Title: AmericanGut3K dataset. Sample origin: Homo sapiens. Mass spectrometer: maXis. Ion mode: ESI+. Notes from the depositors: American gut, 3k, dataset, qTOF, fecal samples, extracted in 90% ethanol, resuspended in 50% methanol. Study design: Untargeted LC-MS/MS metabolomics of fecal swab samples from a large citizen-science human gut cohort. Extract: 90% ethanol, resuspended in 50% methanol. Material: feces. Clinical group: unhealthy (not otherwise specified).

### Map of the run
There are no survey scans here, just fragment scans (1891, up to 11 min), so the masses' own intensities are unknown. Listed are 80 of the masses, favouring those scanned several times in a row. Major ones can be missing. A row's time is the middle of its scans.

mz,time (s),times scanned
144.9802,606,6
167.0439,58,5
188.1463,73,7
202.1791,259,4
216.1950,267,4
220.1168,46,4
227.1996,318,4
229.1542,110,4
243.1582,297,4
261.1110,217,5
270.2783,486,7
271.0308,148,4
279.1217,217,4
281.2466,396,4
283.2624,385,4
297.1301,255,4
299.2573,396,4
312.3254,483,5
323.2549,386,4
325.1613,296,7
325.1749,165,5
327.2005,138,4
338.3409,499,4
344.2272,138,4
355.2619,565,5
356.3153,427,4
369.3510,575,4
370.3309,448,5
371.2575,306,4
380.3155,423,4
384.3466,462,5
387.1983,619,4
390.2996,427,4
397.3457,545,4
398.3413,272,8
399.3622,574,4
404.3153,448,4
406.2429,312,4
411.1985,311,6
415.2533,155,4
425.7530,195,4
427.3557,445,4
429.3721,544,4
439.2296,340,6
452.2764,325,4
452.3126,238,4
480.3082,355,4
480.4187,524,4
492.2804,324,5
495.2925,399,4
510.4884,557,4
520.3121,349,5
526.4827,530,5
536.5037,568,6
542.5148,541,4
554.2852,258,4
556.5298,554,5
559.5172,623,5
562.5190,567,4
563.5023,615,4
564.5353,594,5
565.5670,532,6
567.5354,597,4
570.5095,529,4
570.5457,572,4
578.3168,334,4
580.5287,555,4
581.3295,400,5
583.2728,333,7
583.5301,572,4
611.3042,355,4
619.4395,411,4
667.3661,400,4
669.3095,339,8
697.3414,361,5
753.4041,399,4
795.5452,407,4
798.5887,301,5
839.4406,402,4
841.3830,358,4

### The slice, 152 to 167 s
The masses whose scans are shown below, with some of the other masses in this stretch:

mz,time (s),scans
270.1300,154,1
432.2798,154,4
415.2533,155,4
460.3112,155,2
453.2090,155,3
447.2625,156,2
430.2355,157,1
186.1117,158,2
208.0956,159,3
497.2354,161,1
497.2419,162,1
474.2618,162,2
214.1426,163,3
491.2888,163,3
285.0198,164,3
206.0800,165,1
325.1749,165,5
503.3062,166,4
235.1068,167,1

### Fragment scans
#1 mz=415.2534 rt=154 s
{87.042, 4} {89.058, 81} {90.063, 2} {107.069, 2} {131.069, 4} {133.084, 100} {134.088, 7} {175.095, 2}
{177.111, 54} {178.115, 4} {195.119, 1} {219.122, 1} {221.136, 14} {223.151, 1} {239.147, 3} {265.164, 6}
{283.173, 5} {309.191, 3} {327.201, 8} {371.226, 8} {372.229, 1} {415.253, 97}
Putatively Nonaethylene glycol (C18H38O10, [M+H]+): OCCOCCOCCOCCOCCOCCOCCOCCOCCO No standard was run, so an isomer is possible. (Organic oxygen compounds / Organooxygen compounds).
Assigned peaks: 89.058 = C4H9O2+ (*CCOCCO) | 107.069 = C4H11O3+ (*OCCOCCO) | 131.069 = C6H11O3+ | 133.084 = C6H13O3+ (*CCOCCOCCO) | 175.095 = C8H15O4+ | 177.111 = C8H17O4+ (*CCOCCOCCOCCO) | 219.122 = C10H19O5+ | 221.136 = C10H21O5+ (*CCOCCOCCOCCOCCO) | 223.151 = C10H23O5+ (*CCOCCOCCOCCOCCO) | 239.147 = C10H23O6+ (*OCCOCCOCCOCCOCCO) | 283.173 = C12H27O7+ (*OCCOCCOCCOCCOCCOCCO) | 371.226 = C16H35O9+ loss of C2H4O | 415.253 = C18H39O10+ precursor

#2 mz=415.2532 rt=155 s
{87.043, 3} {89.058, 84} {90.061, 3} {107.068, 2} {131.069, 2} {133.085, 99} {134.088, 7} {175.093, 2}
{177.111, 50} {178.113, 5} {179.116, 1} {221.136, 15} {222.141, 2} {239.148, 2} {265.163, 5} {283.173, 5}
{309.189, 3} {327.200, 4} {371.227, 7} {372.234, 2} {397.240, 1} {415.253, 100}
[M+H]+ of Nonaethylene glycol (C18H38O10); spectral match. OCCOCCOCCOCCOCCOCCOCCOCCOCCO. Belongs to Organooxygen compounds.
Assigned peaks: 87.043 = C4H7O2+ | 89.058 = C4H9O2+ (*CCOCCO) | 107.068 = C4H11O3+ (*OCCOCCO) | 131.069 = C6H11O3+ | 133.085 = C6H13O3+ (*CCOCCOCCO) | 177.111 = C8H17O4+ (*CCOCCOCCOCCO) | 221.136 = C10H21O5+ (*CCOCCOCCOCCOCCO) | 239.148 = C10H23O6+ (*OCCOCCOCCOCCOCCO) | 265.163 = C12H25O6+ (*CCOCCOCCOCCOCCOCCO) | 283.173 = C12H27O7+ (*OCCOCCOCCOCCOCCOCCO) | 309.189 = C14H29O7+ (*CCOCCOCCOCCOCCOCCOCCO) | 327.200 = C14H31O8+ (*OCCOCCOCCOCCOCCOCCOCCO) | 397.240 = C18H37O9+ loss of H2O | 415.253 = C18H39O10+ precursor

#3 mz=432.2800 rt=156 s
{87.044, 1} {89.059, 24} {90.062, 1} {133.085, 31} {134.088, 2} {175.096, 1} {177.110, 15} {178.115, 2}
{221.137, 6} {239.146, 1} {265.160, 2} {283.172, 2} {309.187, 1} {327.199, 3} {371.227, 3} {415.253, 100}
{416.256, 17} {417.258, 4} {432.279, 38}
Comes out with scan 1, and the two masses fit one molecule, C18H38O10, as [M+H]+ there and [M+NH4]+ here. That would make the ion C18H42NO10+.

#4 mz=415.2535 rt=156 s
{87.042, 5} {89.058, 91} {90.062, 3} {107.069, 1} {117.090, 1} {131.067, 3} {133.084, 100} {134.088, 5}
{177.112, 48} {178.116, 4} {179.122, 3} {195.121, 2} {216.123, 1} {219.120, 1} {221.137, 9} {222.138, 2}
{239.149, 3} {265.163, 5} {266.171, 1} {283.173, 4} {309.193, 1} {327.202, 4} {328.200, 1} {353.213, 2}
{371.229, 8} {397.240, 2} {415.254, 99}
[M+H]+ of Nonaethylene glycol (C18H38O10); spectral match. O(CCOCCOCCOCCO)CCOCCOCCOCCOCCO. Class: Organic oxygen compounds / Organooxygen compounds.
Assigned peaks: 87.042 = C4H7O2+ | 89.058 = C4H9O2+ (*CCOCCO) | 107.069 = C4H11O3+ (*OCCOCCO) | 133.084 = C6H13O3+ (*CCOCCOCCO) | 195.121 = C8H19O5+ (*OCCOCCOCCOCCO) | 221.137 = C10H21O5+ (*CCOCCOCCOCCOCCO) | 265.163 = C12H25O6+ (*CCOCCOCCOCCOCCOCCO) | 283.173 = C12H27O7+ (*OCCOCCOCCOCCOCCOCCO) | 397.240 = C18H37O9+ loss of H2O | 415.254 = C18H39O10+ precursor

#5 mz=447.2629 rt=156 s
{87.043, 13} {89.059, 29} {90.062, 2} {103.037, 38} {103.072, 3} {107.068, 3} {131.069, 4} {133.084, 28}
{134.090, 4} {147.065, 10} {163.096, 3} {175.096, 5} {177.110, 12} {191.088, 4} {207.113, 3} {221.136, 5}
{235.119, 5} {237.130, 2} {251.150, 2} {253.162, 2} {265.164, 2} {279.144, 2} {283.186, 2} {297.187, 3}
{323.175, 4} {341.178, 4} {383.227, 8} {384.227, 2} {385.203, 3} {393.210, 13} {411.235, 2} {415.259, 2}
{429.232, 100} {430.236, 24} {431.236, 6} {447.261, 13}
Fragments with one fitting formula: 103.037 C4H7O3+, 89.059 C4H9O2+, 87.043 C4H7O2+.

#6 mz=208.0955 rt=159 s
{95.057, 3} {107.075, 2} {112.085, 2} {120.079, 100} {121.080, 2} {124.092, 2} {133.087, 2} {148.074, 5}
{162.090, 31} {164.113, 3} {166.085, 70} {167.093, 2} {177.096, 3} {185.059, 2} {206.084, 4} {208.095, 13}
[M+H]+ of C11H13NO3, probably N-acetylphenylalanine, CC(=O)NC(Cc1ccccc1)C(=O)O. A better scan would help confirm this. (p = 0.71).
Assigned peaks: 120.079 = C8H10N+ phenylalanine immonium | 148.074 = C9H10NO+ loss of C2H4O2 | 162.090 = C10H12NO+ loss of CH2O2 | 166.085 = C9H12NO2+ loss of C2H2O | 208.095 = C11H14NO3+ precursor
Ranked candidates for C11H13NO3 [M+H]+: N-acetylphenylalanine, CC(=O)NC(Cc1ccccc1)C(=O)O: 0.71 | 4-benzyl-2-(hydroxymethyl)-1,3-oxazolidin-5-one, O=C1OC(CO)NC1Cc1ccccc1: 0.03 | something else: 0.26

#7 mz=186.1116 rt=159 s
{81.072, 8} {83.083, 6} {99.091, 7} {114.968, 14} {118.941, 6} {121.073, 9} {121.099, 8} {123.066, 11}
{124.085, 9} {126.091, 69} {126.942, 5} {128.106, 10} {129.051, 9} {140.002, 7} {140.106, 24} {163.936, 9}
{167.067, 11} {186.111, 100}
Likely formula C9H15NO3 ([M+H]+, ion C9H16NO3+). (p = 0.79).
Assigned peaks: 123.066 = C7H9NO+• | 126.091 = C7H12NO+ loss of C2H4O2 | 128.106 = C7H14NO+ loss of C2H2O2 | 140.106 = C8H14NO+ loss of CH2O2 | 186.111 = C9H16NO3+ precursor

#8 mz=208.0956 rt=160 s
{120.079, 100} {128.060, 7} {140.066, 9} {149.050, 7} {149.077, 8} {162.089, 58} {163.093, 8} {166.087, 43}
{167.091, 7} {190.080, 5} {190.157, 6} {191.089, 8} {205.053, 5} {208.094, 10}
C11H13NO3, seen as [M+H]+. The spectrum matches N-acetylphenylalanine, c1cccc(CC(NC(C)=O)C(=O)O)c1 (MSI level 2). Stereochemistry is not determined. Belongs to Organic acids and derivatives / Carboxylic acids and derivatives.
Assigned peaks: 120.079 = C8H10N+ phenylalanine immonium | 208.094 = C11H14NO3+ precursor

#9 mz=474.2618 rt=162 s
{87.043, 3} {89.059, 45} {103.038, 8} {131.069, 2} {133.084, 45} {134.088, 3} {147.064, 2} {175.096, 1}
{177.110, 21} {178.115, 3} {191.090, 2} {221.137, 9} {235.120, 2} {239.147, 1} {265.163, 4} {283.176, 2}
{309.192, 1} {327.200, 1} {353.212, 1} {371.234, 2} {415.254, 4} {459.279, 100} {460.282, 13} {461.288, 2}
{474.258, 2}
Fragments with one fitting formula: 103.038 C4H7O3+, 89.059 C4H9O2+.

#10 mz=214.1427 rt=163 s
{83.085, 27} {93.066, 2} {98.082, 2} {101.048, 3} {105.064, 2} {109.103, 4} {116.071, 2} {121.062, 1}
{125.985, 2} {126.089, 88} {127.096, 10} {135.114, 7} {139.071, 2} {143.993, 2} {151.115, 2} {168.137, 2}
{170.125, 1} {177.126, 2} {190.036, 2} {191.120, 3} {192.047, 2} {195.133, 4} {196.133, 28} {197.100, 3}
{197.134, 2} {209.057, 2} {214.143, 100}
Ion formula C11H20NO3+; adduct and structure open. A better scan would help confirm this.

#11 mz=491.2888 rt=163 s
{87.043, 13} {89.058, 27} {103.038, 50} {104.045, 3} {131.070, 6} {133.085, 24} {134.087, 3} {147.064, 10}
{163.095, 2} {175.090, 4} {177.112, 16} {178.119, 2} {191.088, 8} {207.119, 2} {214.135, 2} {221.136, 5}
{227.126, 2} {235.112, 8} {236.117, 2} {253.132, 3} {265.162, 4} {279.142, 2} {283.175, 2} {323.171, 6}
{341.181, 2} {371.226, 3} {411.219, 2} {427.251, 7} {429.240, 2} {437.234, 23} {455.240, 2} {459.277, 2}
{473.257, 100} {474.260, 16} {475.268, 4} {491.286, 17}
Fragments with one fitting formula: 133.085 C6H13O3+, 131.070 C6H11O3+, 103.038 C4H7O3+, 89.058 C4H9O2+, 87.043 C4H7O2+.

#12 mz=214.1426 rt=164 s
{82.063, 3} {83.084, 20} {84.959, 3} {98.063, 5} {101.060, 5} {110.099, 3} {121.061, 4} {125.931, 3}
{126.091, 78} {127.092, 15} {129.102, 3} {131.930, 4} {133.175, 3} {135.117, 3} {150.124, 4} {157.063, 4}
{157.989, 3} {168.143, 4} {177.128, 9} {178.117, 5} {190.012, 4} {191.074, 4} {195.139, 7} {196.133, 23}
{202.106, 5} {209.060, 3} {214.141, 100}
Ion formula C11H20NO3+; adduct and structure open. A better scan would help confirm this. (p = 0.97).
Assigned peaks: 83.084 = C6H11+ loss of C5H9NO3 | 126.091 = C7H12NO+ loss of C4H8O2 | 214.141 = C11H20NO3+ precursor

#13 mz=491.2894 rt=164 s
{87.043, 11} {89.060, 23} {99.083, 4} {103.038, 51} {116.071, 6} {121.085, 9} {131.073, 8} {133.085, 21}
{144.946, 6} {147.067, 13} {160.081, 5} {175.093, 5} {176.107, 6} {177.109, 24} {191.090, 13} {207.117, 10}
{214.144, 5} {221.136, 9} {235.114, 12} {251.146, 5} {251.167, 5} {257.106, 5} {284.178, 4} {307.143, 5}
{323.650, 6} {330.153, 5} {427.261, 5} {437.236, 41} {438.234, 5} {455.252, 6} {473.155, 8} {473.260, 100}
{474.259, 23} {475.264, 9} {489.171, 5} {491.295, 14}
Neutral losses: NH3 to 474.259. Fragments with one fitting formula: 133.085 C6H13O3+, 121.085 C5H13O3+, 103.038 C4H7O3+, 89.060 C4H9O2+, 87.043 C4H7O2+.

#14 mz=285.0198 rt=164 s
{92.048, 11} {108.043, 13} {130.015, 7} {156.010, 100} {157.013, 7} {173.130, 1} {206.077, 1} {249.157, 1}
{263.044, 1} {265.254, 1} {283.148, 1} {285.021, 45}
C10H9ClN4O2S, seen as [M+H]+; assigned to Sulfachloropyridazine, Nc1ccc(S(=O)(=O)Nc2ccc(Cl)nn2)cc1. (p = 0.91). Likely class: Benzene and substituted derivatives.
Assigned peaks: 92.048 = C6H6N+ (*c1ccc(N)cc1) | 108.043 = C6H6NO+ loss of C4H4ClN3OS | 130.015 = C4H5ClN3+ (*Nc1ccc(Cl)nn1) | 156.010 = C6H6NO2S+ (*S(=O)(=O)c1ccc(N)cc1) | 285.021 = C10H10ClN4O2S+ precursor
Ranked candidates for C10H9ClN4O2S [M+H]+: Sulfachloropyridazine, Nc1ccc(S(=O)(=O)Nc2ccc(Cl)nn2)cc1: 0.91 | Sulfaclozine, Nc1ccc(S(=O)(=O)Nc2cncc(Cl)n2)cc1: 0.04 | something else: 0.05

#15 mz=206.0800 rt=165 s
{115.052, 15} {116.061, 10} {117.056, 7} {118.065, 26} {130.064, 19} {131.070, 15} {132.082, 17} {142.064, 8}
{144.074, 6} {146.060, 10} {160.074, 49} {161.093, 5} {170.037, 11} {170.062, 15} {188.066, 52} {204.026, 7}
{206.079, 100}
Ion formula C11H12NO3+; adduct and structure open. A better scan would help confirm this.

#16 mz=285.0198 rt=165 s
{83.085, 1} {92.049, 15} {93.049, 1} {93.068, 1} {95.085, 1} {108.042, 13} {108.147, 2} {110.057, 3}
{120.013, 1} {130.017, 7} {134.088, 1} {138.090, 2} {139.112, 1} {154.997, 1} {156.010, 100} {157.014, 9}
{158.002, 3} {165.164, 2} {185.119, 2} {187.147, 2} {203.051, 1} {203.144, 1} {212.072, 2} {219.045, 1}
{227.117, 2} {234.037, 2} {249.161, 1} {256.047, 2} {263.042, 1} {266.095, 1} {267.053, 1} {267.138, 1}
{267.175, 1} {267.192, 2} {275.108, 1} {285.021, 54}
Formula C10H9ClN4O2S, ion [M+H]+. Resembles Sulfachloropyridazine (Nc1ccc(S(=O)(=O)Nc2ccc(Cl)nn2)cc1) but not peak for peak; possibly an isomer. The isomer Sulfaclozine (Nc1ccc(S(=O)(=O)Nc2cncc(Cl)n2)cc1) fits about as well.
Assigned peaks: 92.049 = C6H6N+ loss of C4H4ClN3O2S | 108.042 = C4H4N4+• | 156.010 = C6H6NO2S+ loss of C4H4ClN3 | 285.021 = C10H10ClN4O2S+ precursor

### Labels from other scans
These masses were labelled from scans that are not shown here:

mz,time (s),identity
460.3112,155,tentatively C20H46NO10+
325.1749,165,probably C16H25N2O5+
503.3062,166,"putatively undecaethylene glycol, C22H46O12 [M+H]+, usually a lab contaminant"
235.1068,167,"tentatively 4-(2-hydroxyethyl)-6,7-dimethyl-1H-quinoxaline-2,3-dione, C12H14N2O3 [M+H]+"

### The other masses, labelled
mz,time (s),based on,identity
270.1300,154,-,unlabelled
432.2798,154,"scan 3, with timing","probably [M+NH4]+ of the molecule that gives 415.2533 (putatively Nonaethylene glycol), usually a lab contaminant"
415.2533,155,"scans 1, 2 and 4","putatively Nonaethylene glycol, C18H38O10 [M+H]+, usually a lab contaminant"
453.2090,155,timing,"probably [M+K]+ of the molecule that gives 415.2533 (putatively Nonaethylene glycol), usually a lab contaminant"
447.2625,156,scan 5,unlabelled
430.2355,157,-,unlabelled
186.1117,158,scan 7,probably C9H15NO3 [M+H]+
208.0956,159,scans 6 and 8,"likely N-acetylphenylalanine, C11H13NO3 [M+H]+"
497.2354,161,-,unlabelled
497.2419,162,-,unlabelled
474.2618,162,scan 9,unlabelled
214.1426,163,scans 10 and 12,probably C11H20NO3+
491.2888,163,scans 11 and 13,unlabelled
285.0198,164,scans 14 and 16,"Sulfachloropyridazine, C10H9ClN4O2S [M+H]+, often an added standard"
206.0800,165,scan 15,probably C11H12NO3+

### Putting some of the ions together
- At 155 s, 3 masses probably come from one molecule, putatively Nonaethylene glycol (C18H38O10), usually a lab contaminant: 415.2533 [M+H]+, 432.2798 [M+NH4]+ and 453.2090 [M+K]+.